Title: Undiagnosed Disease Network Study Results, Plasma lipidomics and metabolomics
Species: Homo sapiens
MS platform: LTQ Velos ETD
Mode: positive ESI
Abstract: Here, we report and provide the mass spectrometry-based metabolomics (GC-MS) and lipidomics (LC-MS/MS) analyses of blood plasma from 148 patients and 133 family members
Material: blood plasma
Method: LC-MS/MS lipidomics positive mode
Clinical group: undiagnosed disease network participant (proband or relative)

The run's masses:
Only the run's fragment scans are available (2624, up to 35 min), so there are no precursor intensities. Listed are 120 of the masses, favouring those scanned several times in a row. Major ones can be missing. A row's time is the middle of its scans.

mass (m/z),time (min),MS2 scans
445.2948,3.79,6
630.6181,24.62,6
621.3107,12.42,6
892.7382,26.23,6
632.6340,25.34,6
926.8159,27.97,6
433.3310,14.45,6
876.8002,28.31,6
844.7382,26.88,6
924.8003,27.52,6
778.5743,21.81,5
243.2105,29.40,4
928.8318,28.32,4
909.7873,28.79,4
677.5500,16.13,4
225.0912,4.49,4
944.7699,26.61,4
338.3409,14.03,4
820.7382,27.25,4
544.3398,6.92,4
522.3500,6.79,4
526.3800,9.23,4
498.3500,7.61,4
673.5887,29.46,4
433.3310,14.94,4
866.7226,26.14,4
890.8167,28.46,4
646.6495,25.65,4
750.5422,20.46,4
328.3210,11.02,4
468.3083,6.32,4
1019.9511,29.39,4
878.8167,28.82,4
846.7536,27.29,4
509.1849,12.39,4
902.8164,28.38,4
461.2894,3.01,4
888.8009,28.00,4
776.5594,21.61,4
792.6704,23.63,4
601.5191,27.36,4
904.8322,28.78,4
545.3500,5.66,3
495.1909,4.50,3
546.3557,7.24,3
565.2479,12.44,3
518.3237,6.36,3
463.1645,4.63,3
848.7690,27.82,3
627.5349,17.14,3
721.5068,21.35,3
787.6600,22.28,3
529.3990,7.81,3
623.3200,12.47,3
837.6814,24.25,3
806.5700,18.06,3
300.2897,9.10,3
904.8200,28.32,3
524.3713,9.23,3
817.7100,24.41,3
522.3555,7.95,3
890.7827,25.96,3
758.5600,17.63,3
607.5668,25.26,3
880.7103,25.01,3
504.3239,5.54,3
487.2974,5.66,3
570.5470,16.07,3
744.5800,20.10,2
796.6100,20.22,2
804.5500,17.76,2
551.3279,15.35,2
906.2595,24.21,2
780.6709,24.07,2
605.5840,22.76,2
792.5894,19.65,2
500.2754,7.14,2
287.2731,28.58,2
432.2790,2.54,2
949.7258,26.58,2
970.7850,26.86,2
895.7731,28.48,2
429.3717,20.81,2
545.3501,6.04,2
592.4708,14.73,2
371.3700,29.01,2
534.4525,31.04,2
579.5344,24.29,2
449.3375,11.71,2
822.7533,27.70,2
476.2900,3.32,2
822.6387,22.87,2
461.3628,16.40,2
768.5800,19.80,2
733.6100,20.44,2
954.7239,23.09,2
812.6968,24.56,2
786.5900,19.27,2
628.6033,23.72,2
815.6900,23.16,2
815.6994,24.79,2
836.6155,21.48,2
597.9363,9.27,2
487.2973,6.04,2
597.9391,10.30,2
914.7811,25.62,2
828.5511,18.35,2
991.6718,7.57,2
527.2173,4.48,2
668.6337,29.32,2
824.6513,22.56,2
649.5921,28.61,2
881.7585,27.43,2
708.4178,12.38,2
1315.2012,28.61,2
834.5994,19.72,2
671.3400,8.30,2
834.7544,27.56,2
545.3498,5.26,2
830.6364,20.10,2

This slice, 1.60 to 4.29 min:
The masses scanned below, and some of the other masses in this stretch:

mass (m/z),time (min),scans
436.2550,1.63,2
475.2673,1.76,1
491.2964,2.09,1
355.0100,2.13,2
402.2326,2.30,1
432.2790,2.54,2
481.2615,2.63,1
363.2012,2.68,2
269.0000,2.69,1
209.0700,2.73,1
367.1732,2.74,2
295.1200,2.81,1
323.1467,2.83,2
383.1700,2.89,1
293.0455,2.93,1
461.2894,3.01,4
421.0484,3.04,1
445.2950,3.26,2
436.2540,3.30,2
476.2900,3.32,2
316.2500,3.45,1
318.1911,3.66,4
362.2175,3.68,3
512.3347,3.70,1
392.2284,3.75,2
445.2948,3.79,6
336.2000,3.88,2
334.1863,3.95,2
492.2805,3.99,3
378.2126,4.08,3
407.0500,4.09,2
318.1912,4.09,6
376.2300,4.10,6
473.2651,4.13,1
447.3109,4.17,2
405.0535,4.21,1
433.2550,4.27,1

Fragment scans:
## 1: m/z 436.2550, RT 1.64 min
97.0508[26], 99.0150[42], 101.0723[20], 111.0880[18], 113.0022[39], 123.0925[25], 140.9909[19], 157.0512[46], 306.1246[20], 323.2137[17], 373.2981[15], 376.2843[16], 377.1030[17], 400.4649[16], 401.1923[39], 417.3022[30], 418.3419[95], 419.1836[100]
Low-mass fragments fit 157.0512 C8H5N4+, 97.0508 C3H5N4+. Formula: undetermined. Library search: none.

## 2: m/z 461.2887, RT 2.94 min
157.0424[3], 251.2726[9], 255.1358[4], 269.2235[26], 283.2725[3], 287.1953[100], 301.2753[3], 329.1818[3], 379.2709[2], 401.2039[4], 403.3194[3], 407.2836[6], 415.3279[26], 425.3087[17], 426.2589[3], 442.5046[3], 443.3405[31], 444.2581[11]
Ion formula C27H41O6+; adduct and structure open. This scan alone may not settle the call. Some main peaks are unassigned, so the spectrum may be mixed.

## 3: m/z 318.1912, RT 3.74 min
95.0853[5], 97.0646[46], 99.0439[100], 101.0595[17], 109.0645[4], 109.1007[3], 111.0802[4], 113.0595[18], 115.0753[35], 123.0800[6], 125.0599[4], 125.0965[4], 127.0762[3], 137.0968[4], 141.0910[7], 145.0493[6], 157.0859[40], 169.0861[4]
Assigned product ions: 99.0439 C5H7O2+, 97.0646 C6H9O+. Likely formula C15H24O6 ([M+NH4]+, ion C15H28NO6+). Estimated probability 0.88.
Possible structures for C15H24O6 [M+NH4]+ (probability):
- 11% CC=COC1C(C2COC(C)(C)O2)OC2OC(C)(C)OC21
- 89% none of these

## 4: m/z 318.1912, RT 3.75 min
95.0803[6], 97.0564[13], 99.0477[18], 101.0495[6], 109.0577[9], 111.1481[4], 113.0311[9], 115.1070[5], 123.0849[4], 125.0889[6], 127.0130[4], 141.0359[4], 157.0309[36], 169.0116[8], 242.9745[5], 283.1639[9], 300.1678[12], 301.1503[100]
Ion formula C15H28NO6+; adduct and structure open. This scan alone may not settle the call.

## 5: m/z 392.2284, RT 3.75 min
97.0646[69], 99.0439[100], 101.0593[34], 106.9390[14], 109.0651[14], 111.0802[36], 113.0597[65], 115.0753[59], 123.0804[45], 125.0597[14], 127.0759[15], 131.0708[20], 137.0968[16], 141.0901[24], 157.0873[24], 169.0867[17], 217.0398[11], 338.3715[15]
Fragments: 99.0439 C5H7O2+, 97.0646 C6H9O+. Tentative composition C18H34NO8+. Estimated probability 0.64.

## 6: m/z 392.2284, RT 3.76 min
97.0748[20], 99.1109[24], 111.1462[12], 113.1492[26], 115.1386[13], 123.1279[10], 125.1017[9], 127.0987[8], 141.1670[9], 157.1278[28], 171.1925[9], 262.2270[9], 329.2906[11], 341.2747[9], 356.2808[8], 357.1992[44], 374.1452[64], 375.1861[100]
Tentative composition C18H34NO8+. This scan alone may not settle the call.

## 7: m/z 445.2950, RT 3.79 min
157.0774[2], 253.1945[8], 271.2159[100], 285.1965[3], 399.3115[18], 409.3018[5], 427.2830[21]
Ion formula C27H41O5+; adduct and structure open. This scan alone may not settle the call. Some main peaks are unassigned, so the spectrum may be mixed.

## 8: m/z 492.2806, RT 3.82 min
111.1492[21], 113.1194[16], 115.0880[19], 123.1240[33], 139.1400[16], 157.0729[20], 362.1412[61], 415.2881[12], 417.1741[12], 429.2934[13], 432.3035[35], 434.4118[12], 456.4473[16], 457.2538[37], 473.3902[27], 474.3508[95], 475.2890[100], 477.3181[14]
Ion formula C23H42NO10+; adduct and structure open. This scan alone may not settle the call.

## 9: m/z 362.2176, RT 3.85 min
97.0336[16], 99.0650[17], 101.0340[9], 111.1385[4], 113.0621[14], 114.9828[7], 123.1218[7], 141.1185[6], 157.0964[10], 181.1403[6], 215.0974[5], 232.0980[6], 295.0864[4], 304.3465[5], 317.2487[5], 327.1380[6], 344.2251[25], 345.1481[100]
Ion formula C17H32NO7+; adduct and structure open. This scan alone may not settle the call. Some main peaks are unassigned, so the spectrum may be mixed.

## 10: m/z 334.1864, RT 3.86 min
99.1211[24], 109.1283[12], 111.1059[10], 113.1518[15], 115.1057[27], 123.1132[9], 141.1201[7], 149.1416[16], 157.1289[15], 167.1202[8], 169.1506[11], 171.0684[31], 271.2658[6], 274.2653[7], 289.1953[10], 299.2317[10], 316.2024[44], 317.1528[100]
Tentative composition C15H28NO7+. This scan alone may not settle the call. Some main peaks are unassigned, so the spectrum may be mixed.

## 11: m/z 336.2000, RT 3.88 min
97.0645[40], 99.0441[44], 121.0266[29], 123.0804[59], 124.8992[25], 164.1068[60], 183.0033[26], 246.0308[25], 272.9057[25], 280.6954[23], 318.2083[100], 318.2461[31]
Low-mass fragments fit 164.1068 C10H14NO+, 123.0804 C8H11O+, 99.0441 C5H7O2+, 97.0645 C6H9O+. Formula: undetermined. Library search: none.

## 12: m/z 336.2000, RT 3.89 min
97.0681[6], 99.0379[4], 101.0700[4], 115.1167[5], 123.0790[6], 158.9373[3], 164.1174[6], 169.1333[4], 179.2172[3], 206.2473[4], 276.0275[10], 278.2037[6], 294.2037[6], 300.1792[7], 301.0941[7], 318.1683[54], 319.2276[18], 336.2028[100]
Losses from the precursor: 2 H2O to 300.1792. Formula: undetermined. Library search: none.

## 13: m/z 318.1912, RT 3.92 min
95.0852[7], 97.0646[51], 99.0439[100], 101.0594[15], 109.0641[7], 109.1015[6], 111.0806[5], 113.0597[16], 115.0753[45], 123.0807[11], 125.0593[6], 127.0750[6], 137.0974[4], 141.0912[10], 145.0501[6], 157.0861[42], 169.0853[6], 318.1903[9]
Fragment formulas: 99.0439 C5H7O2+, 97.0646 C6H9O+. Likely formula C15H24O6 ([M+NH4]+, ion C15H28NO6+). Estimated probability 0.88.
Possible structures for C15H24O6 [M+NH4]+ (probability):
- 11% CC=COC1C(C2COC(C)(C)O2)OC2OC(C)(C)OC21
- 89% none of these

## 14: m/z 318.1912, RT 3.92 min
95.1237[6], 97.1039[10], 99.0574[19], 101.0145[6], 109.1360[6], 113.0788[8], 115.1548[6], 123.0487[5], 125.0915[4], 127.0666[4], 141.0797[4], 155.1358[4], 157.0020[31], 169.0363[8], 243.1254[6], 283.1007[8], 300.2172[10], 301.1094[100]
Ion formula C15H28NO6+; adduct and structure open. This scan alone may not settle the call. Some main peaks are unassigned, so the spectrum may be mixed.

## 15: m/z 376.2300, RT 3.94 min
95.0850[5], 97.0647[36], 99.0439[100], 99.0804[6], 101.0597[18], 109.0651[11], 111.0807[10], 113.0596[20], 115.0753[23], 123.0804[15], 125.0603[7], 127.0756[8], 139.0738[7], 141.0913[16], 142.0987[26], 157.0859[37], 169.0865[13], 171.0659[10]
Ranked ion formulas (unconfirmed): C16H35NNaO7+ 0.74. If right, neutral C16H35NO7, [M+Na]+. Under C16H35NNaO7+: peaks explained: 157.0859 C8H13O3+, 115.0753 C6H11O2+, 99.0439 C5H7O2+, 97.0647 C6H9O+. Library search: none.

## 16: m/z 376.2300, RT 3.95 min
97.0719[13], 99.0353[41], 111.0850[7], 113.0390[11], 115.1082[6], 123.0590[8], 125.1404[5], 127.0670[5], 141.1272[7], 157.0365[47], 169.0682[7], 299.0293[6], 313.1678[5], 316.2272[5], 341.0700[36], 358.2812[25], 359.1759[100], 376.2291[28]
Low-mass fragments fit 141.1272 C9H17O+, 113.0390 C9H5+. Formula: undetermined. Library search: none.

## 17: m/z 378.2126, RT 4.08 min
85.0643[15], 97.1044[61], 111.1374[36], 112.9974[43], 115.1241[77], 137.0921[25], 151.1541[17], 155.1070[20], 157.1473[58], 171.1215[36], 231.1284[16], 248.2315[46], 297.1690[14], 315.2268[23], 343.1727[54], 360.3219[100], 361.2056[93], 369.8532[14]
Tentative composition C17H32NO8+. This scan alone may not settle the call.

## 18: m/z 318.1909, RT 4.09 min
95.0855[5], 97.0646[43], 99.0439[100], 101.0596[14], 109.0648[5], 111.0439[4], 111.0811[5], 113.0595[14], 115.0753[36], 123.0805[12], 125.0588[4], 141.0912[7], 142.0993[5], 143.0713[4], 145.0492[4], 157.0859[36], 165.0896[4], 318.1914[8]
Likely formula C15H24O6 ([M+NH4]+, ion C15H28NO6+). Estimated probability 0.88.
Possible structures for C15H24O6 [M+NH4]+ (probability):
- 11% CC=COC1C(C2COC(C)(C)O2)OC2OC(C)(C)OC21
- 89% none of these

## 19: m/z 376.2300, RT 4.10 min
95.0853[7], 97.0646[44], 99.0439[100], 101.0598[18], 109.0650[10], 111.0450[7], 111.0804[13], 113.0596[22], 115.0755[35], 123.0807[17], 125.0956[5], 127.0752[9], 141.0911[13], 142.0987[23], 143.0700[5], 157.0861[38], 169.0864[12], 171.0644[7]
Ranked ion formulas (unconfirmed): C16H35NNaO7+ 0.74. If right, neutral C16H35NO7, [M+Na]+. Under C16H35NNaO7+: assigned ions: 157.0861 C8H13O3+, 115.0755 C6H11O2+, 113.0596 C6H9O2+, 101.0598 C5H9O2+, 99.0439 C5H7O2+, 97.0646 C6H9O+. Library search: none.

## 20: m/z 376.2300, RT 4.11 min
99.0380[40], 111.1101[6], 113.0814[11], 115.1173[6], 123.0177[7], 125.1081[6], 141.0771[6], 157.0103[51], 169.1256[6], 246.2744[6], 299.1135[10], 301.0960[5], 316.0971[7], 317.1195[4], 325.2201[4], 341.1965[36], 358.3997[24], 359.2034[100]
Losses from the precursor: NH3 to 359.2034. Low-mass fragments fit 141.0771 C5H9N4O+. Formula: undetermined. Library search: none.

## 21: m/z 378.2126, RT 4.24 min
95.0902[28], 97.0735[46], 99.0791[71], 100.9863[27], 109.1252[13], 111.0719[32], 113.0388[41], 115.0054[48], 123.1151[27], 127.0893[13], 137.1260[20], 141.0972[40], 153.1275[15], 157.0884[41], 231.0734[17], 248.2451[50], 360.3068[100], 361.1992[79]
Tentative composition C17H32NO8+. This scan alone may not settle the call.

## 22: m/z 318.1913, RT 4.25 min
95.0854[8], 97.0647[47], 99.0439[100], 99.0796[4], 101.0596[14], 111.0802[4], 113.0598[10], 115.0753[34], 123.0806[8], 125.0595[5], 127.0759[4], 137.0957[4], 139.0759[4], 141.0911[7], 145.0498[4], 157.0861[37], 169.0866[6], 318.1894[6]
Assigned product ions: 157.0861 C8H13O3+, 115.0753 C6H11O2+, 113.0598 C6H9O2+, 101.0596 C5H9O2+, 99.0439 C5H7O2+, 97.0647 C6H9O+. Likely formula C15H24O6 ([M+NH4]+, ion C15H28NO6+). Estimated probability 0.87.
Possible structures for C15H24O6 [M+NH4]+ (probability):
- 11% CC=COC1C(C2COC(C)(C)O2)OC2OC(C)(C)OC21
- 89% none of these

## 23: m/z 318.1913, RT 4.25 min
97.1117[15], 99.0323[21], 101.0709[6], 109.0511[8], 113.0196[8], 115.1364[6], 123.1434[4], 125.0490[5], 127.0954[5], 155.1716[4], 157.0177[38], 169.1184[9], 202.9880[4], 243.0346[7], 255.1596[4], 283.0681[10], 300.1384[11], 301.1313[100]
Ion formula C15H28NO6+; adduct and structure open. This scan alone may not settle the call. Some main peaks are unassigned, so the spectrum may be mixed.

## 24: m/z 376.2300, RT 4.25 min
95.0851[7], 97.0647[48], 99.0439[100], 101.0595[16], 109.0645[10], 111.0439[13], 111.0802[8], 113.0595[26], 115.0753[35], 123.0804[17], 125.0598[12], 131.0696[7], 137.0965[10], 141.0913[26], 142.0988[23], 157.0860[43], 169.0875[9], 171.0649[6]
Ranked ion formulas (unconfirmed): C16H35NNaO7+ 0.67. If right, neutral C16H35NO7, [M+Na]+. Under C16H35NNaO7+: fragments: 157.0860 C8H13O3+, 141.0913 C8H13O2+, 115.0753 C6H11O2+, 113.0595 C6H9O2+, 99.0439 C5H7O2+, 97.0647 C6H9O+. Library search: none.

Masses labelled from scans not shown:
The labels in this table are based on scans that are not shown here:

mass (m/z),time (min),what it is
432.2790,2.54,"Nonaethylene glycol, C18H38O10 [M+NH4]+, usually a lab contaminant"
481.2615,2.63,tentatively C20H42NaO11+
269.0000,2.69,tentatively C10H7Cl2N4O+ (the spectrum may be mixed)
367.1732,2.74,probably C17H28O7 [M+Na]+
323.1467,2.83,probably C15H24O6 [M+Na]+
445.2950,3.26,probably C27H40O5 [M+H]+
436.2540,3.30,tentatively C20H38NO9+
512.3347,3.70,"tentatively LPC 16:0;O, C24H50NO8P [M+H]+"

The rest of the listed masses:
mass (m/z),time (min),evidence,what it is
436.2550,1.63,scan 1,unknown
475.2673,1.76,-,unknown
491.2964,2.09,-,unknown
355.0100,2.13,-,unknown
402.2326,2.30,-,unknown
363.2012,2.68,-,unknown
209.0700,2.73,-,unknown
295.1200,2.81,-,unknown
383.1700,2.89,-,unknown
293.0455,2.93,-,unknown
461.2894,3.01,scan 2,probably C27H41O6+ (the spectrum may be mixed)
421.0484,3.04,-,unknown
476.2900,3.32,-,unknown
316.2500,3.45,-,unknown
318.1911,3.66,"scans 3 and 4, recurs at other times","probably C15H24O6 [M+NH4]+ (perhaps background, or a peak's tail)"
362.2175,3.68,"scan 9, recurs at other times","probably C17H32NO7+ (the spectrum may be mixed) (perhaps background, or a peak's tail)"
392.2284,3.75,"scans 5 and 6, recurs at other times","tentatively C18H34NO8+ (perhaps background, or a peak's tail)"
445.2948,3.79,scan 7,probably C27H41O5+ (the spectrum may be mixed)
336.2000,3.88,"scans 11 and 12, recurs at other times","unknown (perhaps background, or a peak's tail)"
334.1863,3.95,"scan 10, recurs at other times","tentatively C15H28NO7+ (the spectrum may be mixed) (perhaps background, or a peak's tail)"
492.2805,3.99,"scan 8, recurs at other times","probably C23H42NO10+ (perhaps background, or a peak's tail)"
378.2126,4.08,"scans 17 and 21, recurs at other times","tentatively C17H32NO8+ (perhaps background, or a peak's tail)"
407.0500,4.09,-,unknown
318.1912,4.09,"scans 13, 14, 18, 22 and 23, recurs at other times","probably C15H24O6 [M+NH4]+ (perhaps background, or a peak's tail)"
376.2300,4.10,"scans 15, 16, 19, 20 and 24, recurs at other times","unknown (perhaps background, or a peak's tail)"
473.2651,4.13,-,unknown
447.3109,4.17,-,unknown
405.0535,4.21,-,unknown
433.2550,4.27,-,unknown